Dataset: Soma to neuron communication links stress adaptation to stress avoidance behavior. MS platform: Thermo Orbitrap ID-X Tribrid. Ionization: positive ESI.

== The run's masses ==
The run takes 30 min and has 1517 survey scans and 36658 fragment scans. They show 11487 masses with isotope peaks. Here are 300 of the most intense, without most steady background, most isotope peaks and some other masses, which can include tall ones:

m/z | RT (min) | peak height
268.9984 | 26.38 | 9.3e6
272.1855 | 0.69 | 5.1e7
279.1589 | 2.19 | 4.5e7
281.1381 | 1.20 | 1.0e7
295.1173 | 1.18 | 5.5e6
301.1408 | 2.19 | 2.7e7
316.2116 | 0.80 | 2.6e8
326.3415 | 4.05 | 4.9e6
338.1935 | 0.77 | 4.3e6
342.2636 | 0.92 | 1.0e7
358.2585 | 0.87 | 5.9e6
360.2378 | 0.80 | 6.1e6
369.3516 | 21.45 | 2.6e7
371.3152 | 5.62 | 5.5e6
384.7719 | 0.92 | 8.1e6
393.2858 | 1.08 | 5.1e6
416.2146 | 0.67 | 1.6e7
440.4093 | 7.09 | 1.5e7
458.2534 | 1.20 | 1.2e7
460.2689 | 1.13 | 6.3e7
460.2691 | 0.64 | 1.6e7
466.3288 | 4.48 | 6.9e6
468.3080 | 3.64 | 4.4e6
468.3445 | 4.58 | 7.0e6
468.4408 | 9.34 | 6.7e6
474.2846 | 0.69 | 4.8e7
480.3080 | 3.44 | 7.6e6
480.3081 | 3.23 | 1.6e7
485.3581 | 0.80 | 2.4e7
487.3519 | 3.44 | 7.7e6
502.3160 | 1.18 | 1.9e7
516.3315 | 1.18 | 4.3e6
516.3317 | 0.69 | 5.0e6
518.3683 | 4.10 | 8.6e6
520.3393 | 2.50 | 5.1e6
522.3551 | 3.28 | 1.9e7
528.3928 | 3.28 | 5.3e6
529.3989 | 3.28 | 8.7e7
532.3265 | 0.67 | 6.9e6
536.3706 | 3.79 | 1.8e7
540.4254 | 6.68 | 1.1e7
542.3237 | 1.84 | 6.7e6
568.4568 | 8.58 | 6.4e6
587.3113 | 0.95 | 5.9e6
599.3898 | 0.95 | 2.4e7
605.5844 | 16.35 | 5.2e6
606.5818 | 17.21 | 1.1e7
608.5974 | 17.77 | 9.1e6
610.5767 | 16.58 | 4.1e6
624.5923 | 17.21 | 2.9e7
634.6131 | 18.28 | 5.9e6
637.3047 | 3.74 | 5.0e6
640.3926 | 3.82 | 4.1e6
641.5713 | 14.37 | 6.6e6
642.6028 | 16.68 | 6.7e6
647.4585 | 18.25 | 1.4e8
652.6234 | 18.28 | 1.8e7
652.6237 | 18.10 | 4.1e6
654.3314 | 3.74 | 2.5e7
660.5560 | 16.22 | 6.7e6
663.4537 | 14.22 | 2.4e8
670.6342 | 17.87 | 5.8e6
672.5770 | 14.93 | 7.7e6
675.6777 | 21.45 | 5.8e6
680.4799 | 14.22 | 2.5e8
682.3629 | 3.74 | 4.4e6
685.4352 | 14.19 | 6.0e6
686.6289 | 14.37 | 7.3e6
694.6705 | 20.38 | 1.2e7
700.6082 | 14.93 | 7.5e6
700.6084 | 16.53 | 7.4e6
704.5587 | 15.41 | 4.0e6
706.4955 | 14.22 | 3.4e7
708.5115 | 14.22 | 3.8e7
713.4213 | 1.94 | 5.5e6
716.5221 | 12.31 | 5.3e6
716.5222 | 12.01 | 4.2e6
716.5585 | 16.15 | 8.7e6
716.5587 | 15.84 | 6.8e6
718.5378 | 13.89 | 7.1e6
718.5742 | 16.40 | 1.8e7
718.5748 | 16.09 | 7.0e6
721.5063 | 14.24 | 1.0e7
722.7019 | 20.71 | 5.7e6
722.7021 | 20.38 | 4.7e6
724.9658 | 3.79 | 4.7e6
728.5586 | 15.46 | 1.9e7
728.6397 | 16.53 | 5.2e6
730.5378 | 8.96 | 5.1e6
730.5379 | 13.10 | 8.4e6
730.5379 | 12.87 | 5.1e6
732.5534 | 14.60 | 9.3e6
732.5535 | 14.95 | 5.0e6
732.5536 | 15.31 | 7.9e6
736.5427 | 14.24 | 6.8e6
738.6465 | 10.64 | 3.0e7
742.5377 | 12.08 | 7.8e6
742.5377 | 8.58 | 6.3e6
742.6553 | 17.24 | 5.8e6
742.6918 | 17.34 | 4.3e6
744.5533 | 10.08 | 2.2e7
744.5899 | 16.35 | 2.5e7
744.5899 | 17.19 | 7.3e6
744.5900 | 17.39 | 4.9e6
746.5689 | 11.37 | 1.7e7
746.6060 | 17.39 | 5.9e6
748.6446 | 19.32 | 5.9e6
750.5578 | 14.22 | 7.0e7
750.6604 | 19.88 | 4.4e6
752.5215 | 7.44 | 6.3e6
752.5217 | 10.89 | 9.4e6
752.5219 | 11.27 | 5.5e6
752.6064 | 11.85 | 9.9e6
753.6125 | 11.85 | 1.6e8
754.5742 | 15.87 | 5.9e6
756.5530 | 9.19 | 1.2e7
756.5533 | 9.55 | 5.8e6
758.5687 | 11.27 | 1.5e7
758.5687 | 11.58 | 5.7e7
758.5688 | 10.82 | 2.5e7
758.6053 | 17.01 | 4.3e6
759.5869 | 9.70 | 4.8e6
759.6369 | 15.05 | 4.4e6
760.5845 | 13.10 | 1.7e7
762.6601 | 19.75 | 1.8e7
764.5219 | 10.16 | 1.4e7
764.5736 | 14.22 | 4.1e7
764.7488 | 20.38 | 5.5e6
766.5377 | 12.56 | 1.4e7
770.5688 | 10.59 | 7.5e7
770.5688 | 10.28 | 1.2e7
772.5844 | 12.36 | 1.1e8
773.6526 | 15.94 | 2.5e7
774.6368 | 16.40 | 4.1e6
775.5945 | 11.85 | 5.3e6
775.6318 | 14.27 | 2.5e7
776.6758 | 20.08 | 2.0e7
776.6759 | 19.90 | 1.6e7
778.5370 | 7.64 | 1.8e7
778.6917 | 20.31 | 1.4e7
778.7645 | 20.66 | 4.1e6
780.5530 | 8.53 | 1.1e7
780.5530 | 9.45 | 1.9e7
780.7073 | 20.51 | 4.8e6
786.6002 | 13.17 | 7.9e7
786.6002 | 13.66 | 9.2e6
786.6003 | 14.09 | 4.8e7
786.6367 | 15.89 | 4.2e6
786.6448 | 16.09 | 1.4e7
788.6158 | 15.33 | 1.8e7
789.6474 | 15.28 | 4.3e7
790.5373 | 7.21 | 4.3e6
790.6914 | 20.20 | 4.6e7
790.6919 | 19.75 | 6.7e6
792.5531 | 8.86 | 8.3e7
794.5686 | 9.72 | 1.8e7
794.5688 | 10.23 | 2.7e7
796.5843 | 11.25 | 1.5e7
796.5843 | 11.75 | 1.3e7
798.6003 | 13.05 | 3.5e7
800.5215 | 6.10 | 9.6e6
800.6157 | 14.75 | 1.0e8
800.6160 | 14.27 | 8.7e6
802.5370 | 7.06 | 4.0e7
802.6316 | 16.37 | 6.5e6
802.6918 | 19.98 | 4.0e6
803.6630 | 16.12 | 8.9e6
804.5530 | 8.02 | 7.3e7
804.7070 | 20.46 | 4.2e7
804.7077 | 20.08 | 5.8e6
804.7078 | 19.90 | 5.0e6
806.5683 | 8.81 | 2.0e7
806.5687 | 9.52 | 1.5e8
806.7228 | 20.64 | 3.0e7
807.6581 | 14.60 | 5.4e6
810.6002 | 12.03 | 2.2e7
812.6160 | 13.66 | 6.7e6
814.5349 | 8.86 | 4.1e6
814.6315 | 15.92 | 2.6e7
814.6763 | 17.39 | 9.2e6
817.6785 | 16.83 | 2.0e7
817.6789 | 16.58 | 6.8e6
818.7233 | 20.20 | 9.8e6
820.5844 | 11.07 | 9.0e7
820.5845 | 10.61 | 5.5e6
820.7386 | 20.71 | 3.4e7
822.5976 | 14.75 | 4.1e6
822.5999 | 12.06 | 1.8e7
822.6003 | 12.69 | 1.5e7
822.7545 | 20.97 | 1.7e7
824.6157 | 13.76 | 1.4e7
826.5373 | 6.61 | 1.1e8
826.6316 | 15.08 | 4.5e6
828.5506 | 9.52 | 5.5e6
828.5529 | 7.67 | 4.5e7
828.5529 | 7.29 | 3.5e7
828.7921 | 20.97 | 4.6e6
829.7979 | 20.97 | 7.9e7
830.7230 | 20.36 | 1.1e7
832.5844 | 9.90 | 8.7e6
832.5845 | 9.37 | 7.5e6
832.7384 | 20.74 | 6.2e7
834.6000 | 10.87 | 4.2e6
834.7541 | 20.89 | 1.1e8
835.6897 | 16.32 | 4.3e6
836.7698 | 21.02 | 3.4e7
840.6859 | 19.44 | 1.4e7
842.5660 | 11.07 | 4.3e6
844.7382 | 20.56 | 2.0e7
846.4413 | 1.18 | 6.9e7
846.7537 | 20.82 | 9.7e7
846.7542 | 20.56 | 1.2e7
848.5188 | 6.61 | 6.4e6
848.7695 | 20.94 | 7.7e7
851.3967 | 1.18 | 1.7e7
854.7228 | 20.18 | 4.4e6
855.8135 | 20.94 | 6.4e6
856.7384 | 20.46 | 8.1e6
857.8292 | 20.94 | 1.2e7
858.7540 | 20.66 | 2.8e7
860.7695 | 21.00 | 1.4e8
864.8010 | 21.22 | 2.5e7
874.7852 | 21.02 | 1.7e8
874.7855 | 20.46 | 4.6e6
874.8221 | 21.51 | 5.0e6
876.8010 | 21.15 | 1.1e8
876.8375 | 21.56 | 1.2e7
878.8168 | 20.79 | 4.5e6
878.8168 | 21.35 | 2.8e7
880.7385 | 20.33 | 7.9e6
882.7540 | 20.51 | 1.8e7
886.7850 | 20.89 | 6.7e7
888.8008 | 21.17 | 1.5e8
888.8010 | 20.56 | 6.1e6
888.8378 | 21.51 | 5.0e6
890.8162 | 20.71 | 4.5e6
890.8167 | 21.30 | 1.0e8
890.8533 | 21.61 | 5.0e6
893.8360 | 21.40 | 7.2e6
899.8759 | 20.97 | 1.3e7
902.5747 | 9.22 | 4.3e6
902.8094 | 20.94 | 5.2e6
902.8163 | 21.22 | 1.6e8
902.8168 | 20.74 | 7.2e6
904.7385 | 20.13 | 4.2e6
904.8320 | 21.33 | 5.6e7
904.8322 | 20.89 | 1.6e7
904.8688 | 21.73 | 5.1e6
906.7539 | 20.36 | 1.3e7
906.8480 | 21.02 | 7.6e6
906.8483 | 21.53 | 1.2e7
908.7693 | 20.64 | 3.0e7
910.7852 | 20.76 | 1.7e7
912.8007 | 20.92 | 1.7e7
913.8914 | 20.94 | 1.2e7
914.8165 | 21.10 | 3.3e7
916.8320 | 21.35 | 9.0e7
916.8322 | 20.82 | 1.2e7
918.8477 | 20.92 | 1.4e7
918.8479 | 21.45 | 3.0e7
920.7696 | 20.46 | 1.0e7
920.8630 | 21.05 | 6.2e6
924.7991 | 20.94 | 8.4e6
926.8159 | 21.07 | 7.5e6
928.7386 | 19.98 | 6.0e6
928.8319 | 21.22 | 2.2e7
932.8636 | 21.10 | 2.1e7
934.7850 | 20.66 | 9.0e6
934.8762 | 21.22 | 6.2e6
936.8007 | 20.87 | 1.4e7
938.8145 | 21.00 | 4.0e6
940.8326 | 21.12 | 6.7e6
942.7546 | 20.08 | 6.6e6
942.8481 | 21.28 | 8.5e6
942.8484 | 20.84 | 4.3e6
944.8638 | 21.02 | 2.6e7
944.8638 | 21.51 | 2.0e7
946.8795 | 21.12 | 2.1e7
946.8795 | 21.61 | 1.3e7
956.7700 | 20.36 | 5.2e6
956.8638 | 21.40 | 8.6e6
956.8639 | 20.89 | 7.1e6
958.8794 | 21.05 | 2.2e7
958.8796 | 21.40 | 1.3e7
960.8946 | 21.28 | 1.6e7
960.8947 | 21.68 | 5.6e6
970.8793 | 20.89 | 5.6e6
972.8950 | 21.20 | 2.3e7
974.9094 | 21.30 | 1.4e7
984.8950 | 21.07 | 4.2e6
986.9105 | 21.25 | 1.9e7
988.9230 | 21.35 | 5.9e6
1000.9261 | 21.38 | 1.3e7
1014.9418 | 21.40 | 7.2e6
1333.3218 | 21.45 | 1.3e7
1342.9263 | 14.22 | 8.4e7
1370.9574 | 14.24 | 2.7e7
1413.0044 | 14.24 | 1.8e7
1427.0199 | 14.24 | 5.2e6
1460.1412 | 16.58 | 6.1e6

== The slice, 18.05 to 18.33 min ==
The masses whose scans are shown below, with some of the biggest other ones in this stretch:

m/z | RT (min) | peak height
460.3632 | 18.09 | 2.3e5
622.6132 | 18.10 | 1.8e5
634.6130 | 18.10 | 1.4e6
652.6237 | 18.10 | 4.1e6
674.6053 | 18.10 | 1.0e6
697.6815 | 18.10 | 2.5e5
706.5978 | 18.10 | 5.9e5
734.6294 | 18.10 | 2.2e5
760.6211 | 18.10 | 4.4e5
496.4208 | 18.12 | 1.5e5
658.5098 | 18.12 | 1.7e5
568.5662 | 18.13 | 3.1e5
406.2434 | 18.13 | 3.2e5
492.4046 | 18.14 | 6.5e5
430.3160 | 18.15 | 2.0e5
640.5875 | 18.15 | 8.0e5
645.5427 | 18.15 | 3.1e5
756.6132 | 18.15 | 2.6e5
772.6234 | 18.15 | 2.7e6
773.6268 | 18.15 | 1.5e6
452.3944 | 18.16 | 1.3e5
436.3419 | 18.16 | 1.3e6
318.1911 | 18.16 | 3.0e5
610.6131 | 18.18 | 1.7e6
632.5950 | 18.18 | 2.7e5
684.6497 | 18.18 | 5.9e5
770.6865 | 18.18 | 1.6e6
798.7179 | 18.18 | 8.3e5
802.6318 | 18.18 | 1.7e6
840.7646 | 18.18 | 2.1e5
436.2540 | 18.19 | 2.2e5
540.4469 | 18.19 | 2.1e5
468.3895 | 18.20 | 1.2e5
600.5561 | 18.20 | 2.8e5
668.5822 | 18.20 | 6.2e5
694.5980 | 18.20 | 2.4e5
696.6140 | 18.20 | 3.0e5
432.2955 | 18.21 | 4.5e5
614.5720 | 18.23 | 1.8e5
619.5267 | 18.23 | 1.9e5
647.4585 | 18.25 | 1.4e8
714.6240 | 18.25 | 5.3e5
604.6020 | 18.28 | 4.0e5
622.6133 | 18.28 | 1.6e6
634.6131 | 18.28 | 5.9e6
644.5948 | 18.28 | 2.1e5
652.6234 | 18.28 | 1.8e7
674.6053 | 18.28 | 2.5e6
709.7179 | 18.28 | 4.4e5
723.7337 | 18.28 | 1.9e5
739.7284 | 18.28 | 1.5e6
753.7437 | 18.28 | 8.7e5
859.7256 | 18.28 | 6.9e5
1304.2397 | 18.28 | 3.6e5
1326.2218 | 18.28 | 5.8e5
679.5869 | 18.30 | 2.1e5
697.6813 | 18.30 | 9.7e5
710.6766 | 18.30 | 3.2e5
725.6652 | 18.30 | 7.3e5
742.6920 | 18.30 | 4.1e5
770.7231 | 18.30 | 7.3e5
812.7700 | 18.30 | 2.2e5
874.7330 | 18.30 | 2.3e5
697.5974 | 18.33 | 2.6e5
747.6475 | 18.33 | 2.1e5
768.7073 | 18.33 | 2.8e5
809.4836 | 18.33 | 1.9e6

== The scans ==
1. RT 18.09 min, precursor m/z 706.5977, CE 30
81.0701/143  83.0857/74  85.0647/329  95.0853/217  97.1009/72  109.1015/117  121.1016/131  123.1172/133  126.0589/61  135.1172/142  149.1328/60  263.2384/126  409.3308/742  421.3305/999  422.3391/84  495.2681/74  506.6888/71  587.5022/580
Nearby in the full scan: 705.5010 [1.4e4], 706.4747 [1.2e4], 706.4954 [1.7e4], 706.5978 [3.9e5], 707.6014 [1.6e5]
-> Best ion formula, uncertain: C43H80NO6+.
Assigned peaks:
81.0701 C6H9+
83.0857 C6H11+
85.0647 C5H9O+
95.0853 C7H11+
97.1009 C7H13+
109.1015 C8H13+
121.1016 C9H13+
123.1172 C9H15+
135.1172 C10H15+
149.1328 C11H17+
409.3308 C25H45O4+
421.3305 C26H45O4+
587.5022 C38H67O4+

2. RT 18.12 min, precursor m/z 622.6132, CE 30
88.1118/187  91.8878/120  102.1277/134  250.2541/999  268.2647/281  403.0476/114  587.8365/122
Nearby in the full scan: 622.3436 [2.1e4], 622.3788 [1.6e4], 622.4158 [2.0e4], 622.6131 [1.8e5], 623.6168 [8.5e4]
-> Ion formula C40H80NO3+; adduct and structure open. This scan alone may not settle the call.

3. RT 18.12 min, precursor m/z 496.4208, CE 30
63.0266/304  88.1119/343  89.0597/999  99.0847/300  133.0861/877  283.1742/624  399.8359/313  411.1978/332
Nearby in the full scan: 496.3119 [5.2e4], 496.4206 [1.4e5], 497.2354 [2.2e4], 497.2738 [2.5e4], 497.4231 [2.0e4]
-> Best ion formula, uncertain: C26H58NO7+.
Assigned peaks:
283.1742 C12H27O7+

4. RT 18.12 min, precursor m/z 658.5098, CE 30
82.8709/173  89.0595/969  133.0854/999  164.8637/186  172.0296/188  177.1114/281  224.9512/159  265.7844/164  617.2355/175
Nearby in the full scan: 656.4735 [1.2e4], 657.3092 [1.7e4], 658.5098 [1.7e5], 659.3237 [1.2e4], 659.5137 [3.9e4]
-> Likely formula C33H68O11 ([M+NH4]+, ion C33H72NO11+).
Chance of each structure for C33H68O11 [M+NH4]+:
C13-Alcohol-10-ethoxylate, CCCCCCCCCCCCCOCCOCCOCCOCCOCCOCCOCCOCCOCCOCCO (0.22)
something else (0.78)
Assigned peaks:
89.0595 C4H9O2+
133.0854 C6H13O3+
177.1114 C8H17O4+

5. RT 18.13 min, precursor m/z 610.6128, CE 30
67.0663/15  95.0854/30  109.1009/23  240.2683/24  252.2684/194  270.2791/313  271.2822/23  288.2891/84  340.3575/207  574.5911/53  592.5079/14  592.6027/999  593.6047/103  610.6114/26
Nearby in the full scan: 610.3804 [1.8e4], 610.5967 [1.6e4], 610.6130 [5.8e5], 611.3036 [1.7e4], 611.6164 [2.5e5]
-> Likely formula C39H79NO3 ([M+H]+, ion C39H80NO3+).
Assigned peaks:
252.2684 C17H34N+
270.2791 C17H36NO+
288.2891 C17H38NO2+
340.3575 C22H46NO+
574.5911 C39H76NO+ (loss of 2 H2O)
592.6027 C39H78NO2+ (loss of H2O)
610.6114 C39H80NO3+ precursor

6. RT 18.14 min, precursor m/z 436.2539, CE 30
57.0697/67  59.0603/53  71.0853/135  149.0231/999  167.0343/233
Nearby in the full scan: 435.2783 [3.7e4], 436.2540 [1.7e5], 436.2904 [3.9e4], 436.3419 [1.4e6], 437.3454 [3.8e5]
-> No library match. No formula scored well. By mass alone: 71.0853 C5H11+, 59.0603 C2H7N2+, 57.0697 C4H9+. The spectrum may be mixed.

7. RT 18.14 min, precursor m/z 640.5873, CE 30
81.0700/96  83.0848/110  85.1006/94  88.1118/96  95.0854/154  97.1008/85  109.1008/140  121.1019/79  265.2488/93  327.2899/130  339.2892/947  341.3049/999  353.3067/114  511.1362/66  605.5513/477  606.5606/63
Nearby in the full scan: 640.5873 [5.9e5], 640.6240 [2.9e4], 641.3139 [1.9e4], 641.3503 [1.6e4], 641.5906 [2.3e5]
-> DG 18:0_18:1, C39H74O5, [M+NH4]+; diacylglycerol by its class-specific fragments.
Assigned peaks:
81.0700 C6H9+
83.0848 C6H11+
85.1006 C6H13+
88.1118 C5H14N+
95.0854 C7H11+
97.1008 C7H13+
109.1008 C8H13+
121.1019 C9H13+
339.2892 C21H39O3+
341.3049 C21H41O3+

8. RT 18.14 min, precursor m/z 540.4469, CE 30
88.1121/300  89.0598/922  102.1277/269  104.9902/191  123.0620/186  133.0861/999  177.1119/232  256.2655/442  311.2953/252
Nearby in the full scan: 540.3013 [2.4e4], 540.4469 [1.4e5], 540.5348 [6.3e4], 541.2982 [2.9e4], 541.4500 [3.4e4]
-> Best ion formula, uncertain: C28H62NO8+. Likely class: Organooxygen compounds.

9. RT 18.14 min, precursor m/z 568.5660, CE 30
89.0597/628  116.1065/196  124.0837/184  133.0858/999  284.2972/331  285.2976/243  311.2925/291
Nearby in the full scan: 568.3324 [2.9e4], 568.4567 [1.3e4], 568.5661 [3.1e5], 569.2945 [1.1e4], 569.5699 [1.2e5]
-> Best ion formula, uncertain: C36H74NO3+.
Assigned peaks:
116.1065 C6H14NO+

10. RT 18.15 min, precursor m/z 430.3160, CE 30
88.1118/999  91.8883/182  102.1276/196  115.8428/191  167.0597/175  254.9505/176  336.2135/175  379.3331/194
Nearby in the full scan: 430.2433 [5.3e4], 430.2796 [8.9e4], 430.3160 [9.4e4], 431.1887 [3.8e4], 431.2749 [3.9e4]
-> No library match. Ranked ion formulas (unconfirmed): C23H44NO6+ 0.21. By mass alone: 102.1276 C6H16N+, 88.1118 C5H14N+. The spectrum may be mixed.

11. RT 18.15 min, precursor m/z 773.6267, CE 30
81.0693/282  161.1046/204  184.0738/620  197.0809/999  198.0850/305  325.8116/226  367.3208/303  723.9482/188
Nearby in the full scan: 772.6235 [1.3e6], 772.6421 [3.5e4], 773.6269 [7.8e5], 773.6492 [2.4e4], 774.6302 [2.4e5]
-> Tentatively the lipid PC O-36:2 (C44H86NO7P, [M+H]+). What was isolated is the M+1 isotope of that ion.

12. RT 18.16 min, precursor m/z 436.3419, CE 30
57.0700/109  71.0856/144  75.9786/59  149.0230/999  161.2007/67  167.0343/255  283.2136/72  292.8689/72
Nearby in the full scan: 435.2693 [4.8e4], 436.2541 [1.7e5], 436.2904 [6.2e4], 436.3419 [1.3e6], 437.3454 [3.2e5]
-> Likely formula C26H42O4 ([M+NH4]+, ion C26H46NO4+). Likely class: Benzene and substituted derivatives.
Chance of each structure for C26H42O4 [M+NH4]+:
Dinonyl phthalate, CCCCCCCCCOC(=O)c1ccccc1C(=O)OCCCCCCCCC (0.11)
Octyl decyl phthalate, CCCCCCCCCCOC(=O)c1ccccc1C(=O)OCCCCCCCC (0.05)
1-O-heptyl 2-O-undecyl benzene-1,2-dicarboxylate, CCCCCCCCCCCOC(=O)c1ccccc1C(=O)OCCCCCCC (0.04)
bis(2-ethylheptyl) benzene-1,2-dicarboxylate, CCCCCC(CC)COC(=O)c1ccccc1C(=O)OCC(CC)CCCCC (0.03)
something else (0.77)
Assigned peaks:
57.0700 C4H9+
71.0856 C5H11+
149.0230 C8H5O3+
167.0343 C8H7O4+

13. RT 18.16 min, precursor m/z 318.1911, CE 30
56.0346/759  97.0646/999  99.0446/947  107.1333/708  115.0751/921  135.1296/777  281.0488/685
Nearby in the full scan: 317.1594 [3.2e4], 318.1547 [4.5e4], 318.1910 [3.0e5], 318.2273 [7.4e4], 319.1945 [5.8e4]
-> Ion formula C15H28NO6+; adduct and structure open. This scan alone may not settle the call. Much of the strong signal is not assigned to this ion.

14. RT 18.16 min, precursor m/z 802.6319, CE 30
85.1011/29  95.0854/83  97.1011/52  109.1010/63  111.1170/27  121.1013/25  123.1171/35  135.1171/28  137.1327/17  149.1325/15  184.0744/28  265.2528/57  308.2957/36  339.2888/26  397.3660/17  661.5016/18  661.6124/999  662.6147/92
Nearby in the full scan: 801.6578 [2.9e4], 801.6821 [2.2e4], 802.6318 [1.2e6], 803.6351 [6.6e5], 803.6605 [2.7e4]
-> Fragments are those of a phosphatidylethanolamine. Mass fits PE 40:1, C45H88NO8P, as [M+H]+.
Assigned peaks:
95.0854 C7H11+
97.1011 C7H13+
109.1010 C8H13+
265.2528 C18H33O+
661.6124 C43H81O4+

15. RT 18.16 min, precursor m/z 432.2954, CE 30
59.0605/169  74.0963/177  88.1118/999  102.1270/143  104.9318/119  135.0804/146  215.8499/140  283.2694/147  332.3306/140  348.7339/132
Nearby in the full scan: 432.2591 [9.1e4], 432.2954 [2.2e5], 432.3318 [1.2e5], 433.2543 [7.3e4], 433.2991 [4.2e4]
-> Best ion formula, uncertain: C22H42NO7+. This scan alone may not settle the call. The spectrum may be mixed.
Assigned peaks:
74.0963 C4H12N+
88.1118 C5H14N+
102.1270 C6H16N+
135.0804 C9H11O+

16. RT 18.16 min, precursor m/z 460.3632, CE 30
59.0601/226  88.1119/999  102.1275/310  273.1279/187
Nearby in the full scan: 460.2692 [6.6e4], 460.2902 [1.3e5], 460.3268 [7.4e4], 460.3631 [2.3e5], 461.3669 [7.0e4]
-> Ion formula C25H50NO6+; adduct and structure open. Likely class: Glycerolipids. This scan alone may not settle the call. The spectrum may be mixed.

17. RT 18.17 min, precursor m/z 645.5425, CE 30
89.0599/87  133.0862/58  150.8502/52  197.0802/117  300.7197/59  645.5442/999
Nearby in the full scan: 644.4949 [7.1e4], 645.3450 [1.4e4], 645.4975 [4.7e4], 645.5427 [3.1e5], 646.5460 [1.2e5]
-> Appears at about the same time as scan 7, and together they fit one molecule, C39H74O5, as [M+NH4]+ there and [M+Na]+ here. The ion is then C39H74NaO5+.
Assigned peaks:
197.0802 C10H13O4+
645.5442 C39H74NaO5+ precursor

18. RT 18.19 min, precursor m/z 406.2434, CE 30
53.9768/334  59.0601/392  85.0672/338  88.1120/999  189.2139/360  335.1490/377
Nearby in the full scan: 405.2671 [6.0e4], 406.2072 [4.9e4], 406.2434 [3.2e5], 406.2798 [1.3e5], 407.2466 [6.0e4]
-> Best ion formula, uncertain: C19H36NO8+. This scan alone may not settle the call. Much of the strong signal is not assigned to this ion.

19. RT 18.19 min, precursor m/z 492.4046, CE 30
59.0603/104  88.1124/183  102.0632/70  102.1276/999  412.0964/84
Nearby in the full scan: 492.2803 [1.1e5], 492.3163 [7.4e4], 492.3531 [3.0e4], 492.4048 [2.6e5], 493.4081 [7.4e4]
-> Best ion formula, uncertain: C30H54NO4+. This scan alone may not settle the call.
Assigned peaks:
88.1124 C5H14N+
102.1276 C6H16N+

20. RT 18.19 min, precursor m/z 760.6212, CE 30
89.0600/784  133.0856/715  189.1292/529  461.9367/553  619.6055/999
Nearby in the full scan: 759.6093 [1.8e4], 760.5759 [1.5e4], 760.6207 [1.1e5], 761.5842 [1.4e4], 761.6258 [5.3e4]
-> Ion formula C43H87NO7P+; adduct and structure open.

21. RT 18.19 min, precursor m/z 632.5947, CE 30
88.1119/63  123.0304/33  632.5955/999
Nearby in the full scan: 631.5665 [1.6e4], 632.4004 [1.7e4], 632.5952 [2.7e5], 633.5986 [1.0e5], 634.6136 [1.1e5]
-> Appears at about the same time as scan 5, and together they fit one molecule, C39H79NO3, as [M+H]+ there and [M+Na]+ here. Lipid Cer 39:0;O2 (C39H79NO3, [M+Na]+); chains and positions are not fixed. Another ion of the same compound would help confirm this.
Assigned peaks:
88.1119 C5H14N+
632.5955 C39H79NNaO3+ precursor

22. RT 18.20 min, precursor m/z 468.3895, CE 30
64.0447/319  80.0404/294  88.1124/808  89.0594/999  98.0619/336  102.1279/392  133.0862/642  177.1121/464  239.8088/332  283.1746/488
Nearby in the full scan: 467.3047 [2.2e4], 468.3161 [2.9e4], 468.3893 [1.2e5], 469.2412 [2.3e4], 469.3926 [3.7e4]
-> Best ion formula, uncertain: C24H54NO7+.
Assigned peaks:
283.1746 C12H27O7+

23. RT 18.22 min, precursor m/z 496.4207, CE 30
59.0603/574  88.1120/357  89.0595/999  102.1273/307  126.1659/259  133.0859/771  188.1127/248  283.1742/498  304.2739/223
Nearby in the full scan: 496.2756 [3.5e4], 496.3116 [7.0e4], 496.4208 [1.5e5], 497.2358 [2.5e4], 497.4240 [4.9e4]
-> Best ion formula, uncertain: C26H58NO7+.
Assigned peaks:
283.1742 C12H27O7+

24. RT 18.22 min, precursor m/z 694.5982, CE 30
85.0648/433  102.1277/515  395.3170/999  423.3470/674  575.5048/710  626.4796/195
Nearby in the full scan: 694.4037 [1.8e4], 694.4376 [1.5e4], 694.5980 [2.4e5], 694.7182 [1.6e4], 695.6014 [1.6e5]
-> Best ion formula, uncertain: C42H80NO6+. Likely class: Glycerolipids.
Assigned peaks:
85.0648 C5H9O+
423.3470 C26H47O4+
575.5048 C40H65NO+•

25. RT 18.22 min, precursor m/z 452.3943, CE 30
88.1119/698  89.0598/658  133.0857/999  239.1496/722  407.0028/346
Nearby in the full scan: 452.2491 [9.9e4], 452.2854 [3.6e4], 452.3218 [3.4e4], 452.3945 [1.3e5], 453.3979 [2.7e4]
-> Best ion formula, uncertain: C24H54NO6+. The spectrum may be mixed.

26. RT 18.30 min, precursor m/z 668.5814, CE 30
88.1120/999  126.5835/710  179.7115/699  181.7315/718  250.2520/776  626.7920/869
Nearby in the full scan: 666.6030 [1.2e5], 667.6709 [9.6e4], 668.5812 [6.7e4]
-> Ion formula C40H78NO6+; adduct and structure open. This scan alone may not settle the call. Much of the strong signal is not assigned to this ion.

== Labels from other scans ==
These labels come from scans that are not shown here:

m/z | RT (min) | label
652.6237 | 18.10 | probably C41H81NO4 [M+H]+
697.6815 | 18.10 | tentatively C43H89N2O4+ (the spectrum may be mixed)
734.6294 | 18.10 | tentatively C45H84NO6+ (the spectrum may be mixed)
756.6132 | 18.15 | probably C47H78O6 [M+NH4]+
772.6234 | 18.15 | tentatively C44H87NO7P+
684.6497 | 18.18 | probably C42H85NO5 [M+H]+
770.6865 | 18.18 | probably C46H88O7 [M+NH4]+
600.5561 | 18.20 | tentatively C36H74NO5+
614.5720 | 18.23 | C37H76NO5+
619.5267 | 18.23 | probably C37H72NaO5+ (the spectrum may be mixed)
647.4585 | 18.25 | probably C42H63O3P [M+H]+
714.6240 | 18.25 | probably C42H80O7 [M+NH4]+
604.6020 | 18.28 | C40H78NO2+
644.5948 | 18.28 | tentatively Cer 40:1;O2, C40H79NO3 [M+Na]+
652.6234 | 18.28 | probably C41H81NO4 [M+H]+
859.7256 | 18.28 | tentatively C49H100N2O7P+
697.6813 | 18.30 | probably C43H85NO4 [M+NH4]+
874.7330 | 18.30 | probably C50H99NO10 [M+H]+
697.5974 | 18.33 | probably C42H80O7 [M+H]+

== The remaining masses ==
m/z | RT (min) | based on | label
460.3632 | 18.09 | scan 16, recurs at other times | probably C25H50NO6+ (the spectrum may be mixed) (perhaps background, or a peak's tail)
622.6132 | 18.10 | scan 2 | probably C40H80NO3+
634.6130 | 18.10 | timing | probably [M+H-H2O]+ of the molecule that gives 652.6237 (C41H81NO4)
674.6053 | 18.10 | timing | probably [M+Na]+ of the molecule that gives 652.6237 (C41H81NO4)
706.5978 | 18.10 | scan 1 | tentatively C43H80NO6+
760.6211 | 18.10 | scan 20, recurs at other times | probably C43H87NO7P+ (perhaps background, or a peak's tail)
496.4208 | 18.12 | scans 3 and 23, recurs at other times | tentatively C26H58NO7+ (perhaps background, or a peak's tail)
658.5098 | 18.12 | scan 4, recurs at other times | probably C33H68O11 [M+NH4]+ (perhaps background, or a peak's tail)
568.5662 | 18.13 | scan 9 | tentatively C36H74NO3+
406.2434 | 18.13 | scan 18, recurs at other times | tentatively C19H36NO8+ (the spectrum may be mixed) (perhaps background, or a peak's tail)
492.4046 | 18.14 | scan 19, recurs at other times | tentatively C30H54NO4+ (perhaps background, or a peak's tail)
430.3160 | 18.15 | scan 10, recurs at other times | unlabelled (perhaps background, or a peak's tail)
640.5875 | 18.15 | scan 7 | DG 18:0_18:1, C39H74O5 [M+NH4]+
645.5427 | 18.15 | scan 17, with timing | probably [M+Na]+ of the molecule that gives 640.5875 (DG 18:0_18:1)
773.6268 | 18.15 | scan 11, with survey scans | probably an isotope peak of 772.6234
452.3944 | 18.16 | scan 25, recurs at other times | tentatively C24H54NO6+ (the spectrum may be mixed) (perhaps background, or a peak's tail)
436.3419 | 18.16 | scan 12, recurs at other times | probably C26H42O4 [M+NH4]+ (perhaps background, or a peak's tail)
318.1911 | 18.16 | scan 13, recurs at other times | probably C15H28NO6+ (the spectrum may be mixed) (perhaps background, or a peak's tail)
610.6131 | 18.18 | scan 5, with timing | probably [M+H]+ of the molecule that gives 632.5950 (likely Cer 39:0;O2)
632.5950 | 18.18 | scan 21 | likely Cer 39:0;O2, C39H79NO3 [M+Na]+
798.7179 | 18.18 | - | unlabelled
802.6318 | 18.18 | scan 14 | PE 40:1, C45H88NO8P [M+H]+
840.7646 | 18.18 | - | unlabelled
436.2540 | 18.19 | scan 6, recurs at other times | unlabelled (perhaps background, or a peak's tail)
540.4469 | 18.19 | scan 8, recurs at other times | tentatively C28H62NO8+ (perhaps background, or a peak's tail)
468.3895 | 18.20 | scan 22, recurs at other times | tentatively C24H54NO7+ (perhaps background, or a peak's tail)
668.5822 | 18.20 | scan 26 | probably C40H78NO6+ (the spectrum may be mixed)
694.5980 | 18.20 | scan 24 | tentatively C42H80NO6+
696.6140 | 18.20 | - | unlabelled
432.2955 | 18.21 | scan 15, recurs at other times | tentatively C22H42NO7+ (the spectrum may be mixed) (perhaps background, or a peak's tail)
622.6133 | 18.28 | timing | probably [M+H]+ of the molecule that gives 644.5948 (tentatively Cer 40:1;O2)
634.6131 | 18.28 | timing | probably [M+H-H2O]+ of the molecule that gives 652.6234 (C41H81NO4)
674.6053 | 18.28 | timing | probably [M+Na]+ of the molecule that gives 652.6234 (C41H81NO4)
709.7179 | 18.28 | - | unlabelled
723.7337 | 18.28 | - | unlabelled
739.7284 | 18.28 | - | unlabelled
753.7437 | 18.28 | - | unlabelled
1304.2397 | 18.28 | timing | probably [2M+H]+ of the molecule that gives 652.6234 (C41H81NO4)
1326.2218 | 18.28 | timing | probably [2M+Na]+ of the molecule that gives 652.6234 (C41H81NO4)
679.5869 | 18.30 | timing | probably [M+H-H2O]+ of the molecule that gives 714.6240 (C42H80O7)
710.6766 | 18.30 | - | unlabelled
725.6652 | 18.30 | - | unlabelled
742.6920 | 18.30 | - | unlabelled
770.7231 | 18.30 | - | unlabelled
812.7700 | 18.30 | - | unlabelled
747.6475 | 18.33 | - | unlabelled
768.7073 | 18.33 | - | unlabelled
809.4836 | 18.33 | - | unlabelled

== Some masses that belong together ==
- At 18.10 min, 3 masses probably come from one molecule, C41H81NO4: 652.6237 [M+H]+, 674.6053 [M+Na]+ and 634.6130 [M+H-H2O]+.
- At 18.15 min, 2 masses probably come from one molecule, DG 18:0_18:1 (C39H74O5): 640.5875 [M+NH4]+ and 645.5427 [M+Na]+.
- At 18.18 min, 2 masses probably come from one molecule, likely Cer 39:0;O2 (C39H79NO3): 632.5950 [M+Na]+ and 610.6131 [M+H]+.
- At 18.25 min, 2 masses probably come from one molecule, C42H80O7: 714.6240 [M+NH4]+ and 679.5869 [M+H-H2O]+.
- At 18.28 min, 2 masses probably come from one molecule, tentatively Cer 40:1;O2 (C40H79NO3): 644.5948 [M+Na]+ and 622.6133 [M+H]+.
- At 18.28 min, 5 masses probably come from one molecule, C41H81NO4: 652.6234 [M+H]+, 674.6053 [M+Na]+, 634.6131 [M+H-H2O]+, 1304.2397 [2M+H]+ and 1326.2218 [2M+Na]+.